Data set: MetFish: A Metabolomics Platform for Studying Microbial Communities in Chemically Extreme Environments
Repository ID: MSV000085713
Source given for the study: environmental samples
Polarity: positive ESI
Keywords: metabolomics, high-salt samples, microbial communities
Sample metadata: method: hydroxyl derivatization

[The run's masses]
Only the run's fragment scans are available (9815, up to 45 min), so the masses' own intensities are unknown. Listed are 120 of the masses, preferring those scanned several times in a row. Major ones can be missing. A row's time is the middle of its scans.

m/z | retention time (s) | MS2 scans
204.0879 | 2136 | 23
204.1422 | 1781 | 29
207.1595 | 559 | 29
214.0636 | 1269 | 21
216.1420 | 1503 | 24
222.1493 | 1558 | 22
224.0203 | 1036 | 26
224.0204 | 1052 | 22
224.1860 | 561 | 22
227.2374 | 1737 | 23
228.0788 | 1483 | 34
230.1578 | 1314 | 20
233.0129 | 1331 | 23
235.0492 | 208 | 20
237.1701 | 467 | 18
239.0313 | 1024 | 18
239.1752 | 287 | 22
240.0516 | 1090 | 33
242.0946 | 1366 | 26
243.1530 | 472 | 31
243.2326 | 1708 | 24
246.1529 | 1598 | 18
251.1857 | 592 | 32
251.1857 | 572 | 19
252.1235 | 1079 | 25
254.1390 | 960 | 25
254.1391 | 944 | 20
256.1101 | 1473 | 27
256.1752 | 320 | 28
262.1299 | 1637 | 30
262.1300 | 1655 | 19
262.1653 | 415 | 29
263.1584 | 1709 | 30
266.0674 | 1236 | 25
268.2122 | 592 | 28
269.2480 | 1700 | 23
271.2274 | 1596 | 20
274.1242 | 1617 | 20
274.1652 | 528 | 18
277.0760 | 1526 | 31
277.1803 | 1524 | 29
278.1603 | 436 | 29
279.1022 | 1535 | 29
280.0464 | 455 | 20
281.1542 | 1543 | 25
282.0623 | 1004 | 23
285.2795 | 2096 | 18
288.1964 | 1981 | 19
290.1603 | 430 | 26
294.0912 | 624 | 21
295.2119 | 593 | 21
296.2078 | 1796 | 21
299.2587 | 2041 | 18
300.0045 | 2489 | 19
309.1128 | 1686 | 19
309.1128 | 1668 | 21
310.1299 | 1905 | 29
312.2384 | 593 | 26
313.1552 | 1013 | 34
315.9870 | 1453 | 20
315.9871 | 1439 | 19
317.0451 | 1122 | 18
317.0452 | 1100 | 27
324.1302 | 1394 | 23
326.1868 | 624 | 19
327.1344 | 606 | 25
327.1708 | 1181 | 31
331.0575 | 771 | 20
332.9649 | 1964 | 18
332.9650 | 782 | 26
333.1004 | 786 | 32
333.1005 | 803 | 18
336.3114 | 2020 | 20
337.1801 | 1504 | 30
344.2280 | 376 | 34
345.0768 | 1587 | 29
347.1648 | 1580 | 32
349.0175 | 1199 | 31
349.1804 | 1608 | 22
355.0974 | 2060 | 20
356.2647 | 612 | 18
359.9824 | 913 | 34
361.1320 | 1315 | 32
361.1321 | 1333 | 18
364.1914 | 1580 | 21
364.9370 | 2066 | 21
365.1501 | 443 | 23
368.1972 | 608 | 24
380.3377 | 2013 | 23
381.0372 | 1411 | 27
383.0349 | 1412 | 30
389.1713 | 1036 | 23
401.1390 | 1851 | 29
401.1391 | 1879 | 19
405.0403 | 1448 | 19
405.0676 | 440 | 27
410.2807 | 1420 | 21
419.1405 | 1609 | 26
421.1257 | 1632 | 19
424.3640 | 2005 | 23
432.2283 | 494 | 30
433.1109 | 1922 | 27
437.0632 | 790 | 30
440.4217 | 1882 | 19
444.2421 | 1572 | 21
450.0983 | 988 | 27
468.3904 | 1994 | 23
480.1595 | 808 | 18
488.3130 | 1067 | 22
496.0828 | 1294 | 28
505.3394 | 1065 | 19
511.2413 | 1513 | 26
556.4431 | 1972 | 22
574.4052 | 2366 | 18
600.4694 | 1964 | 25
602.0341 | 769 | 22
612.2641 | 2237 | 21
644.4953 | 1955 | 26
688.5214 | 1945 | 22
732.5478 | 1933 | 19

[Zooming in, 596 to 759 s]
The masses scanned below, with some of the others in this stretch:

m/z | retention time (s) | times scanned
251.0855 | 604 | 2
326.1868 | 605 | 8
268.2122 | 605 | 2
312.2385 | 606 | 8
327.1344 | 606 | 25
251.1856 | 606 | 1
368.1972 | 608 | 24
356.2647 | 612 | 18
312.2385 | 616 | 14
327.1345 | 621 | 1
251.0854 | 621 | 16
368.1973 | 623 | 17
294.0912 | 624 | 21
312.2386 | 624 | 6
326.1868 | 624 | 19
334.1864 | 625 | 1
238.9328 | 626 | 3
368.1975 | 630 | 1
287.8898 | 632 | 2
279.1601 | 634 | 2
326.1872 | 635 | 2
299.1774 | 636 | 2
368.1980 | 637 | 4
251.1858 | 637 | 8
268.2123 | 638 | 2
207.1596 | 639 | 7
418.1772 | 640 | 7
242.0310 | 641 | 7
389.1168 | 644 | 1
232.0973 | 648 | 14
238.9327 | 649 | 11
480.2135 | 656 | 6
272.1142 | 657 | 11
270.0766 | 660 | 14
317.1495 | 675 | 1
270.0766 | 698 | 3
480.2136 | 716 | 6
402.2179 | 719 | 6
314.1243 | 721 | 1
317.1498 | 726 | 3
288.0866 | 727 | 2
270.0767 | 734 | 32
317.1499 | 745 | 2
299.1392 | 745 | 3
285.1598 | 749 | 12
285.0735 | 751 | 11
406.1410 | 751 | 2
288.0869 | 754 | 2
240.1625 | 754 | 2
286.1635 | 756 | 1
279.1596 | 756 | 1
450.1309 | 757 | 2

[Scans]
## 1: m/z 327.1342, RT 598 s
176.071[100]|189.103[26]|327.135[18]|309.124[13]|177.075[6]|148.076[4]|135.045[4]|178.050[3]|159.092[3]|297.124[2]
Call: Ion C18H19N2O4+, likely [M+H]+ of C18H18N2O4; structure open.
Assigned peaks:
327.135: C18H19N2O4+ precursor
309.124: C18H17N2O3+ (loss of H2O)
189.103: C11H13N2O+
176.071: C10H10NO2+
148.076: C9H10NO+

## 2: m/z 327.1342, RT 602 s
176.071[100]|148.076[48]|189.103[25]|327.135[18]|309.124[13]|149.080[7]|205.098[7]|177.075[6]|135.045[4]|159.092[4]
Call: Ion C18H19N2O4+, likely [M+H]+ of C18H18N2O4; structure open.
Assigned peaks:
327.135: C18H19N2O4+ precursor
309.124: C18H17N2O3+ (loss of H2O)
205.098: C11H13N2O2+
189.103: C11H13N2O+
176.071: C10H10NO2+
148.076: C9H10NO+
135.045: C8H7O2+

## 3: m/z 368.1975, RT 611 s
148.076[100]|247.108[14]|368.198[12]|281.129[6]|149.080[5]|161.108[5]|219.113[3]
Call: Composition C21H26N3O3+; not identified further.
Assigned peaks:
368.198: C21H26N3O3+ precursor
281.129: C17H17N2O2+ (loss of C4H9NO)
247.108: C13H15N2O3+
161.108: C10H13N2+
148.076: C9H10NO+

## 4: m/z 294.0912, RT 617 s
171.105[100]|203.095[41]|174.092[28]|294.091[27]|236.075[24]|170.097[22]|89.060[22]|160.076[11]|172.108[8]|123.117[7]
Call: Ion C13H16N3O3S+, likely [M+H]+ of C13H15N3O3S; structure open. Class: Naphthalenes.
Possible structures for C13H15N3O3S [M+H]+ (probability):
CN(C)c1cccc2c(S(=O)(=O)NNC=O)cccc12 (in silico) (0.13)
none of these (0.87)
Assigned peaks:
294.091: C13H16N3O3S+ precursor
236.075: C12H14NO2S+ (loss of CH2N2O)
203.095: C12H13NO2+•
174.092: C11H12NO+
171.105: C12H13N+•
170.097: C12H12N+
160.076: C10H10NO+

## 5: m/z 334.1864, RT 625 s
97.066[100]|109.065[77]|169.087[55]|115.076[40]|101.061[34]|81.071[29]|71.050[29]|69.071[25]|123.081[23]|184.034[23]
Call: Ion C15H28NO7+, likely [M+NH4]+ of C15H24O7; structure open.
Assigned peaks:
169.087: C9H13O3+
123.081: C8H11O+
115.076: C6H11O2+
109.065: C7H9O+
101.061: C5H9O2+
97.066: C6H9O+
81.071: C6H9+
71.050: C4H7O+
69.071: C5H9+

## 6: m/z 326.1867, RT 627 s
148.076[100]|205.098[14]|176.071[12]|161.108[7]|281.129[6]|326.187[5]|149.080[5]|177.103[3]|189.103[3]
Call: Ion C19H24N3O2+, likely [M+H]+ of C19H23N3O2; structure open.
Assigned peaks:
326.187: C19H24N3O2+ precursor
281.129: C17H17N2O2+ (loss of C2H7N)
205.098: C11H13N2O2+
176.071: C10H10NO2+
161.108: C10H13N2+
148.076: C9H10NO+

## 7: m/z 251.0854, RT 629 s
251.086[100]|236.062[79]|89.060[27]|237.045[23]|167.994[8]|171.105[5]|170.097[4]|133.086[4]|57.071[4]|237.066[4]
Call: Likely Dansylamide, CN(C)c1cccc2c(S(N)(=O)=O)cccc12 (C12H14N2O2S, [M+H]+). Class: Naphthalenes.
Possible structures for C12H14N2O2S [M+H]+ (probability):
Dansylamide, CN(C)c1cccc2c(S(N)(=O)=O)cccc12 (0.86)
none of these (0.14)
Assigned peaks:
251.086: C12H15N2O2S+ precursor
236.062: C11H12N2O2S+•
170.097: C12H12N+ (loss of H3NO2S)
57.071: C4H9+

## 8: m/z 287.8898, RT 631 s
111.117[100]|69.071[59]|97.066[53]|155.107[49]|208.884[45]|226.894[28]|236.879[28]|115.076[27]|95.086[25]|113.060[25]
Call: Small ions: 69.071 C5H9+.

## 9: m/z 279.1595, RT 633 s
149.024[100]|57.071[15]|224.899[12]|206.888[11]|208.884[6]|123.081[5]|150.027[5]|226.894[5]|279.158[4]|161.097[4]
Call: Ion C16H23O4+, likely [M+H]+ of C16H22O4; structure open.
Possible structures for C16H22O4 [M+H]+ (probability):
Diisobutyl phthalate, CC(C)COC(=O)c1ccccc1C(=O)OCC(C)C (0.10)
Dibutyl phthalate, CCCCOC(=O)c1ccccc1C(=O)OCCCC (0.09)
Octyl hydrogen phthalate, CCCCCCCCOC(=O)c1ccccc1C(=O)O (0.05)
none of these (0.76)
Assigned peaks:
279.158: C16H23O4+ precursor
149.024: C8H5O3+
123.081: C8H11O+
57.071: C4H9+

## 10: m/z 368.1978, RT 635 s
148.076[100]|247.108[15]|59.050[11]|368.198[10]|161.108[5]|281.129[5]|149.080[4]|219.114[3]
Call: Composition C21H26N3O3+; not identified further.
Assigned peaks:
368.198: C21H26N3O3+ precursor
281.129: C17H17N2O2+ (loss of C4H9NO)
247.108: C13H15N2O3+
161.108: C10H13N2+
148.076: C9H10NO+
59.050: C3H7O+

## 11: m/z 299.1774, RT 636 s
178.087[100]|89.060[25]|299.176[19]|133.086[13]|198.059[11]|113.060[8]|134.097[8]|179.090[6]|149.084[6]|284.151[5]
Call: Composition C18H23N2O2+; not identified further.
Assigned peaks:
299.176: C18H23N2O2+ precursor
178.087: C10H12NO2+
134.097: C9H12N+
113.060: C6H9O2+

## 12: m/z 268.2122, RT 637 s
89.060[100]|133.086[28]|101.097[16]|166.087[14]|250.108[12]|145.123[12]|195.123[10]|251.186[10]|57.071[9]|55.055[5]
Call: [M+NH4]+ of C12H26O5: Tetraethyleneglycol monobutyl ether, CCCCOCCOCCOCCOCCO, or an isomer much like it. Class: Organooxygen compounds.
Possible structures for C12H26O5 [M+NH4]+ (probability):
Tetraethyleneglycol monobutyl ether, CCCCOCCOCCOCCOCCO (0.44)
none of these (0.56)
Assigned peaks:
195.123: C8H19O5+ (loss of C4H11N)
145.123: C8H17O2+
133.086: C6H13O3+
101.097: C6H13O+
89.060: C4H9O2+
57.071: C4H9+
55.055: C4H7+

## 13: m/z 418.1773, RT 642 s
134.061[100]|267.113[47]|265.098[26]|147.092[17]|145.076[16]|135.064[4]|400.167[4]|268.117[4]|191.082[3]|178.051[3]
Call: Ion C24H24N3O4+, likely [M+H]+ of C24H23N3O4; structure open.
Assigned peaks:
267.113: C16H15N2O2+
265.098: C16H13N2O2+
147.092: C9H11N2+
145.076: C9H9N2+
134.061: C8H8NO+

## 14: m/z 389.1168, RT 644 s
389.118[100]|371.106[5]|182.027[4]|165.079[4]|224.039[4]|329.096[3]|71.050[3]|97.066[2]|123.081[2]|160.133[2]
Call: Losses from the precursor: C2H4O2 to 329.096. Small ions: 123.081 C8H11O+, 97.066 C6H9O+, 71.050 C4H7O+. Tentative formulas, best first: C11H25N4O7S2+, score 0.17.

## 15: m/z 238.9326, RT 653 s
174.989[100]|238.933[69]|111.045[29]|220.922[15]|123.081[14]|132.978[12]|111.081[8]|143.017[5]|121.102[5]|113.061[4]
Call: Likely inorganic or metal-containing ion.

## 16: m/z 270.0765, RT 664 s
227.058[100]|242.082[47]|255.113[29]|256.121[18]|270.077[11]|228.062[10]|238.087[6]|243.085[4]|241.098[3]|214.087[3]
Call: Ion C15H12NO4+, likely [M+H]+ of C15H11NO4; structure open.
Possible structures for C15H11NO4 [M+H]+ (probability):
2-methoxy-5-methyl-10H-acridine-1,4,9-trione, COC1=CC(=O)c2[nH]c3c(C)cccc3c(=O)c2C1=O (0.15)
none of these (0.85)
Assigned peaks:
270.077: C15H12NO4+ precursor
242.082: C14H12NO3+ (loss of CO)
227.058: C13H9NO3+•

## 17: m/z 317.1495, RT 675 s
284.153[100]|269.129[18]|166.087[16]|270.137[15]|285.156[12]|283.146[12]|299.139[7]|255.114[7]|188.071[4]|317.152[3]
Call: Tentative formulas, best first: C17H21N2O4+, score 0.85. Top candidate: [M+H]+ of C17H20N2O4. Assuming C17H21N2O4+: assigned ions: 269.129 C16H17N2O2+, 255.114 C15H15N2O2+, 166.087 C9H12NO2+.

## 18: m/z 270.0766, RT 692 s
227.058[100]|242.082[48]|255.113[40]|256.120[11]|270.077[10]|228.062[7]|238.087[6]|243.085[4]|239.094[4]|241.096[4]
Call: Ion C15H12NO4+, likely [M+H]+ of C15H11NO4; structure open.
Possible structures for C15H11NO4 [M+H]+ (probability):
2-methoxy-5-methyl-10H-acridine-1,4,9-trione, COC1=CC(=O)c2[nH]c3c(C)cccc3c(=O)c2C1=O (0.15)
none of these (0.85)
Assigned peaks:
270.077: C15H12NO4+ precursor
242.082: C14H12NO3+ (loss of CO)
227.058: C13H9NO3+•

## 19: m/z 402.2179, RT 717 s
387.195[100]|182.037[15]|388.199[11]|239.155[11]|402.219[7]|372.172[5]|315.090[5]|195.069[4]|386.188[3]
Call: Tentative formulas, best first: C25H28N3O2+, score 0.72. Top candidate: [M+H]+ of C25H27N3O2. Assuming C25H28N3O2+: fragment formulas: 372.172 C23H22N3O2+, 239.155 C16H19N2+.

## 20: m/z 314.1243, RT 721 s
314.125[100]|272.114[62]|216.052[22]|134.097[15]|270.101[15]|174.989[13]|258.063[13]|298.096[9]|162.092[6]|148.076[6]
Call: Losses from the precursor: C2H2O to 272.114, C4H8 to 258.063. Tentative formulas, best first: C14H20NO7+, score 0.74. Assuming C14H20NO7+: assigned product ions: 272.114 C12H18NO6+, 258.063 C10H12NO7+, 216.052 C8H10NO6+, 174.989 C5H3O7+, 162.092 C10H12NO+, 148.076 C9H10NO+, 134.097 C9H12N+.

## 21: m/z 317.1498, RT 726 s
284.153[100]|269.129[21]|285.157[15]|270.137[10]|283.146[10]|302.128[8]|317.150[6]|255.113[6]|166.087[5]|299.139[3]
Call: Ion C17H21N2O4+; neutral C17H20N2O4, RDBE 9; structure open.
Assigned peaks:
317.150: C17H21N2O4+ precursor
270.137: C16H18N2O2+•
269.129: C16H17N2O2+ (loss of CH4O2)
255.113: C15H15N2O2+ (loss of C2H6O2)
166.087: C9H12NO2+

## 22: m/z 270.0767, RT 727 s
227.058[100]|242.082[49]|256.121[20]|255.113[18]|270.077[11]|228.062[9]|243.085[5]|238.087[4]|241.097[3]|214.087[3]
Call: Ion C15H12NO4+, likely [M+H]+ of C15H11NO4; structure open.
Possible structures for C15H11NO4 [M+H]+ (probability):
2-methoxy-5-methyl-10H-acridine-1,4,9-trione, COC1=CC(=O)c2[nH]c3c(C)cccc3c(=O)c2C1=O (0.15)
none of these (0.85)
Assigned peaks:
270.077: C15H12NO4+ precursor
242.082: C14H12NO3+ (loss of CO)
227.058: C13H9NO3+•

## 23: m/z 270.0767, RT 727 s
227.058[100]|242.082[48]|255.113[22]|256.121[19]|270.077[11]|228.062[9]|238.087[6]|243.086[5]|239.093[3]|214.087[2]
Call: Ion C15H12NO4+, likely [M+H]+ of C15H11NO4; structure open.
Possible structures for C15H11NO4 [M+H]+ (probability):
2-methoxy-5-methyl-10H-acridine-1,4,9-trione, COC1=CC(=O)c2[nH]c3c(C)cccc3c(=O)c2C1=O (0.15)
none of these (0.85)
Assigned peaks:
270.077: C15H12NO4+ precursor
242.082: C14H12NO3+ (loss of CO)
227.058: C13H9NO3+•

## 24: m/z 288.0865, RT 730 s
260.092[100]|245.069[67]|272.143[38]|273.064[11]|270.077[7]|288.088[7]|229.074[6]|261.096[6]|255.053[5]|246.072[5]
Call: Tentative composition C15H14NO5+. Another ion of the same compound would help confirm this.
Assigned peaks:
288.088: C15H14NO5+ precursor
273.064: C14H11NO5+•
270.077: C15H12NO4+ (loss of H2O)
260.092: C14H14NO4+ (loss of CO)
245.069: C13H11NO4+•

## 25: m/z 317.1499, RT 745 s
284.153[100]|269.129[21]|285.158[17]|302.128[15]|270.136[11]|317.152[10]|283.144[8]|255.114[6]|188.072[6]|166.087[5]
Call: Tentative composition C17H21N2O4+. Another ion of the same compound would help confirm this.

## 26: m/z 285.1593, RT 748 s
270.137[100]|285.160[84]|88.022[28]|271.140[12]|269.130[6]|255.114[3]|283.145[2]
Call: Ion C17H21N2O2+, likely [M+H]+ of C17H20N2O2; structure open.
Assigned peaks:
285.160: C17H21N2O2+ precursor
270.137: C16H18N2O2+•
269.130: C16H17N2O2+ (loss of CH4)

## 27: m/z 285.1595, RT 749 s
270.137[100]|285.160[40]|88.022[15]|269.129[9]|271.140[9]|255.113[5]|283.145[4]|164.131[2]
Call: Ion C17H21N2O2+, likely [M+H]+ of C17H20N2O2; structure open.
Assigned peaks:
285.160: C17H21N2O2+ precursor
270.137: C16H18N2O2+•
269.129: C16H17N2O2+ (loss of CH4)

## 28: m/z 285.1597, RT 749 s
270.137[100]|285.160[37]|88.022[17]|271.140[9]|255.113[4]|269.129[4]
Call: Ion C17H21N2O2+, likely [M+H]+ of C17H20N2O2; structure open.
Assigned peaks:
285.160: C17H21N2O2+ precursor
270.137: C16H18N2O2+•

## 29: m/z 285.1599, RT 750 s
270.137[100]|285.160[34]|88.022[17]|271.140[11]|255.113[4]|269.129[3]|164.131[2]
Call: Ion C17H21N2O2+, likely [M+H]+ of C17H20N2O2; structure open.
Assigned peaks:
285.160: C17H21N2O2+ precursor
270.137: C16H18N2O2+•

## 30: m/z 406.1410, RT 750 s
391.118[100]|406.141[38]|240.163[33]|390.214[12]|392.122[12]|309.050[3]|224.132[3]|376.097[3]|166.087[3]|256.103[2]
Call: Tentative formulas, best first: C22H20N3O5+, score 0.42.

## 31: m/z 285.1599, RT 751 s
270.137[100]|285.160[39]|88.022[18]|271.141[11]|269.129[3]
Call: Ion C17H21N2O2+, likely [M+H]+ of C17H20N2O2; structure open.
Assigned peaks:
285.160: C17H21N2O2+ precursor
270.137: C16H18N2O2+•

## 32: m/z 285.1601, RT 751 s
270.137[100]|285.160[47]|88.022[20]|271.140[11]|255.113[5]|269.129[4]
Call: Ion C17H21N2O2+, likely [M+H]+ of C17H20N2O2; structure open.
Assigned peaks:
285.160: C17H21N2O2+ precursor
270.137: C16H18N2O2+•

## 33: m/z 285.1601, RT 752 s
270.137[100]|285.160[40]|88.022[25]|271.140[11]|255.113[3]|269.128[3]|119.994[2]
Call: Ion C17H21N2O2+, likely [M+H]+ of C17H20N2O2; structure open.
Assigned peaks:
285.160: C17H21N2O2+ precursor
270.137: C16H18N2O2+•

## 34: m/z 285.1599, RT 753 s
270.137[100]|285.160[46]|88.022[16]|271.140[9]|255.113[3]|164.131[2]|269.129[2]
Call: Ion C17H21N2O2+, likely [M+H]+ of C17H20N2O2; structure open.
Assigned peaks:
285.160: C17H21N2O2+ precursor
270.137: C16H18N2O2+•

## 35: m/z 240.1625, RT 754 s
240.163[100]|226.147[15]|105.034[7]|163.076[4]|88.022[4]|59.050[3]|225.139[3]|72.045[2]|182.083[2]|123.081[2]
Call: Not annotated.

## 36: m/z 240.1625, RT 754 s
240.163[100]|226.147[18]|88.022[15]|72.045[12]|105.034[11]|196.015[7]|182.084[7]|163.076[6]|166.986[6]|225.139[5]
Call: Unknown.

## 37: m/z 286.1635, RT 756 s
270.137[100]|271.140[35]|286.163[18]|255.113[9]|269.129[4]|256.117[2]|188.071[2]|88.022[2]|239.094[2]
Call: Tentative composition C17H21N2O2+. The selected precursor is its M+1 isotope peak.

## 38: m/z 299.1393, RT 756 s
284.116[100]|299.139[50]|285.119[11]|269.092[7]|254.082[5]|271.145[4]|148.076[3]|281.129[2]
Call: Ion C17H19N2O3+, likely [M+H]+ of C17H18N2O3; structure open.

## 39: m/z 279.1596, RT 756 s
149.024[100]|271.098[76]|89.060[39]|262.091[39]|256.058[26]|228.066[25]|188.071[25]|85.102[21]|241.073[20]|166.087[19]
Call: Ion C16H23O4+, likely [M+H]+ of C16H22O4; structure open. Much of the strong signal is not assigned to this ion.

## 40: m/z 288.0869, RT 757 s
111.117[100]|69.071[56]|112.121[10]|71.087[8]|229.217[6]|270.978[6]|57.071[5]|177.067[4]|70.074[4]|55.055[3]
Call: Tentative composition C15H14NO5+. Another ion of the same compound would help confirm this. Much of the strong signal is not assigned to this ion.

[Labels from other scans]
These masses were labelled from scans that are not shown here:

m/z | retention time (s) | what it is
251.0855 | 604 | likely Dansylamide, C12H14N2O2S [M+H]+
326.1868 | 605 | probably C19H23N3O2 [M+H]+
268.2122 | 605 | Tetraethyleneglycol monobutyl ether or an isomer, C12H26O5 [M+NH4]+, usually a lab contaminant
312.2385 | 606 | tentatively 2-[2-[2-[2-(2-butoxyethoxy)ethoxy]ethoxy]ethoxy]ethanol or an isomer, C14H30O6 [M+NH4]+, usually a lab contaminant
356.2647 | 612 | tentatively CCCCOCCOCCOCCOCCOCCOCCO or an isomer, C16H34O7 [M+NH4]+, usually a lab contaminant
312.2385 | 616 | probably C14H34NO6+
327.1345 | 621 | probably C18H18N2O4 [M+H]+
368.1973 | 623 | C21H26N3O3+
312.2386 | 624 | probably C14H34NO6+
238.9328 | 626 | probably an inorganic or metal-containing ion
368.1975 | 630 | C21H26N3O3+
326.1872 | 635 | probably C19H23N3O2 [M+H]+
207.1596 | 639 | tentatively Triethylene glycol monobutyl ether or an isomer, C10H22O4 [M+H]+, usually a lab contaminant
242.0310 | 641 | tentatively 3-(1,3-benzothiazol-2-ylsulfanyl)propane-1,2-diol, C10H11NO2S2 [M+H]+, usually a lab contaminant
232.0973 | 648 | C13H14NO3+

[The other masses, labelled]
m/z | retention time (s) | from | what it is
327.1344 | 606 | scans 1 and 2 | probably C18H18N2O4 [M+H]+
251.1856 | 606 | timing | probably [M+H]+ of the molecule that gives 268.2122 (Tetraethyleneglycol monobutyl ether or an isomer), usually a lab contaminant
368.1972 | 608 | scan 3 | C21H26N3O3+
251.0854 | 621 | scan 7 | likely Dansylamide, C12H14N2O2S [M+H]+
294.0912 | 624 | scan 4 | probably C13H15N3O3S [M+H]+
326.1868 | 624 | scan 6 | probably C19H23N3O2 [M+H]+
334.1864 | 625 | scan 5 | probably C15H24O7 [M+NH4]+
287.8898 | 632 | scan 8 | not assigned
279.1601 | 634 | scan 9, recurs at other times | probably C16H22O4 [M+H]+ (perhaps background, or a peak's tail)
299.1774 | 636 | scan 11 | C18H23N2O2+
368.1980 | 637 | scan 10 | C21H26N3O3+
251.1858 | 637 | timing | probably [M+H]+ of the molecule that gives 268.2123 (Tetraethyleneglycol monobutyl ether or an isomer), usually a lab contaminant
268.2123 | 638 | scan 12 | Tetraethyleneglycol monobutyl ether or an isomer, C12H26O5 [M+NH4]+, usually a lab contaminant
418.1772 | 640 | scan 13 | probably C24H23N3O4 [M+H]+
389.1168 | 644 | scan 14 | not assigned
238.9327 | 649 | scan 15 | probably an inorganic or metal-containing ion
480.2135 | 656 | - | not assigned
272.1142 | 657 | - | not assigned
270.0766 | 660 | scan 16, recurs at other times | probably C15H11NO4 [M+H]+ (perhaps background, or a peak's tail)
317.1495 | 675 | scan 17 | not assigned
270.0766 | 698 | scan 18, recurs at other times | probably C15H11NO4 [M+H]+ (perhaps background, or a peak's tail)
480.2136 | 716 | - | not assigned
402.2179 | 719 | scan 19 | not assigned
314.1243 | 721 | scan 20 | not assigned
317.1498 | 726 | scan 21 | C17H21N2O4+
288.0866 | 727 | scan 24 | tentatively C15H14NO5+
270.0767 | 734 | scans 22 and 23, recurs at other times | probably C15H11NO4 [M+H]+ (perhaps background, or a peak's tail)
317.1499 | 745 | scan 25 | tentatively C17H21N2O4+
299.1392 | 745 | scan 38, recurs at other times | probably C17H18N2O3 [M+H]+ (perhaps background, or a peak's tail)
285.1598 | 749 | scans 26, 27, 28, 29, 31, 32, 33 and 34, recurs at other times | probably C17H20N2O2 [M+H]+ (perhaps background, or a peak's tail)
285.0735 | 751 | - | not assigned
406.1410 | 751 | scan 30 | not assigned
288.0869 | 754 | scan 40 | tentatively C15H14NO5+ (the spectrum may be mixed)
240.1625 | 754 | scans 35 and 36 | not assigned
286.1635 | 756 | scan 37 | perhaps an isotope peak of C17H21N2O2+
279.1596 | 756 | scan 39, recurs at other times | probably C16H22O4 [M+H]+ (the spectrum may be mixed) (perhaps background, or a peak's tail)
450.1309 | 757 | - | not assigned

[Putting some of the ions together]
- At 605 s, 2 masses probably come from one molecule, Tetraethyleneglycol monobutyl ether or an isomer (C12H26O5), usually a lab contaminant: 268.2122 [M+NH4]+ and 251.1856 [M+H]+.
- At 638 s, 2 masses probably come from one molecule, Tetraethyleneglycol monobutyl ether or an isomer (C12H26O5), usually a lab contaminant: 268.2123 [M+NH4]+ and 251.1858 [M+H]+.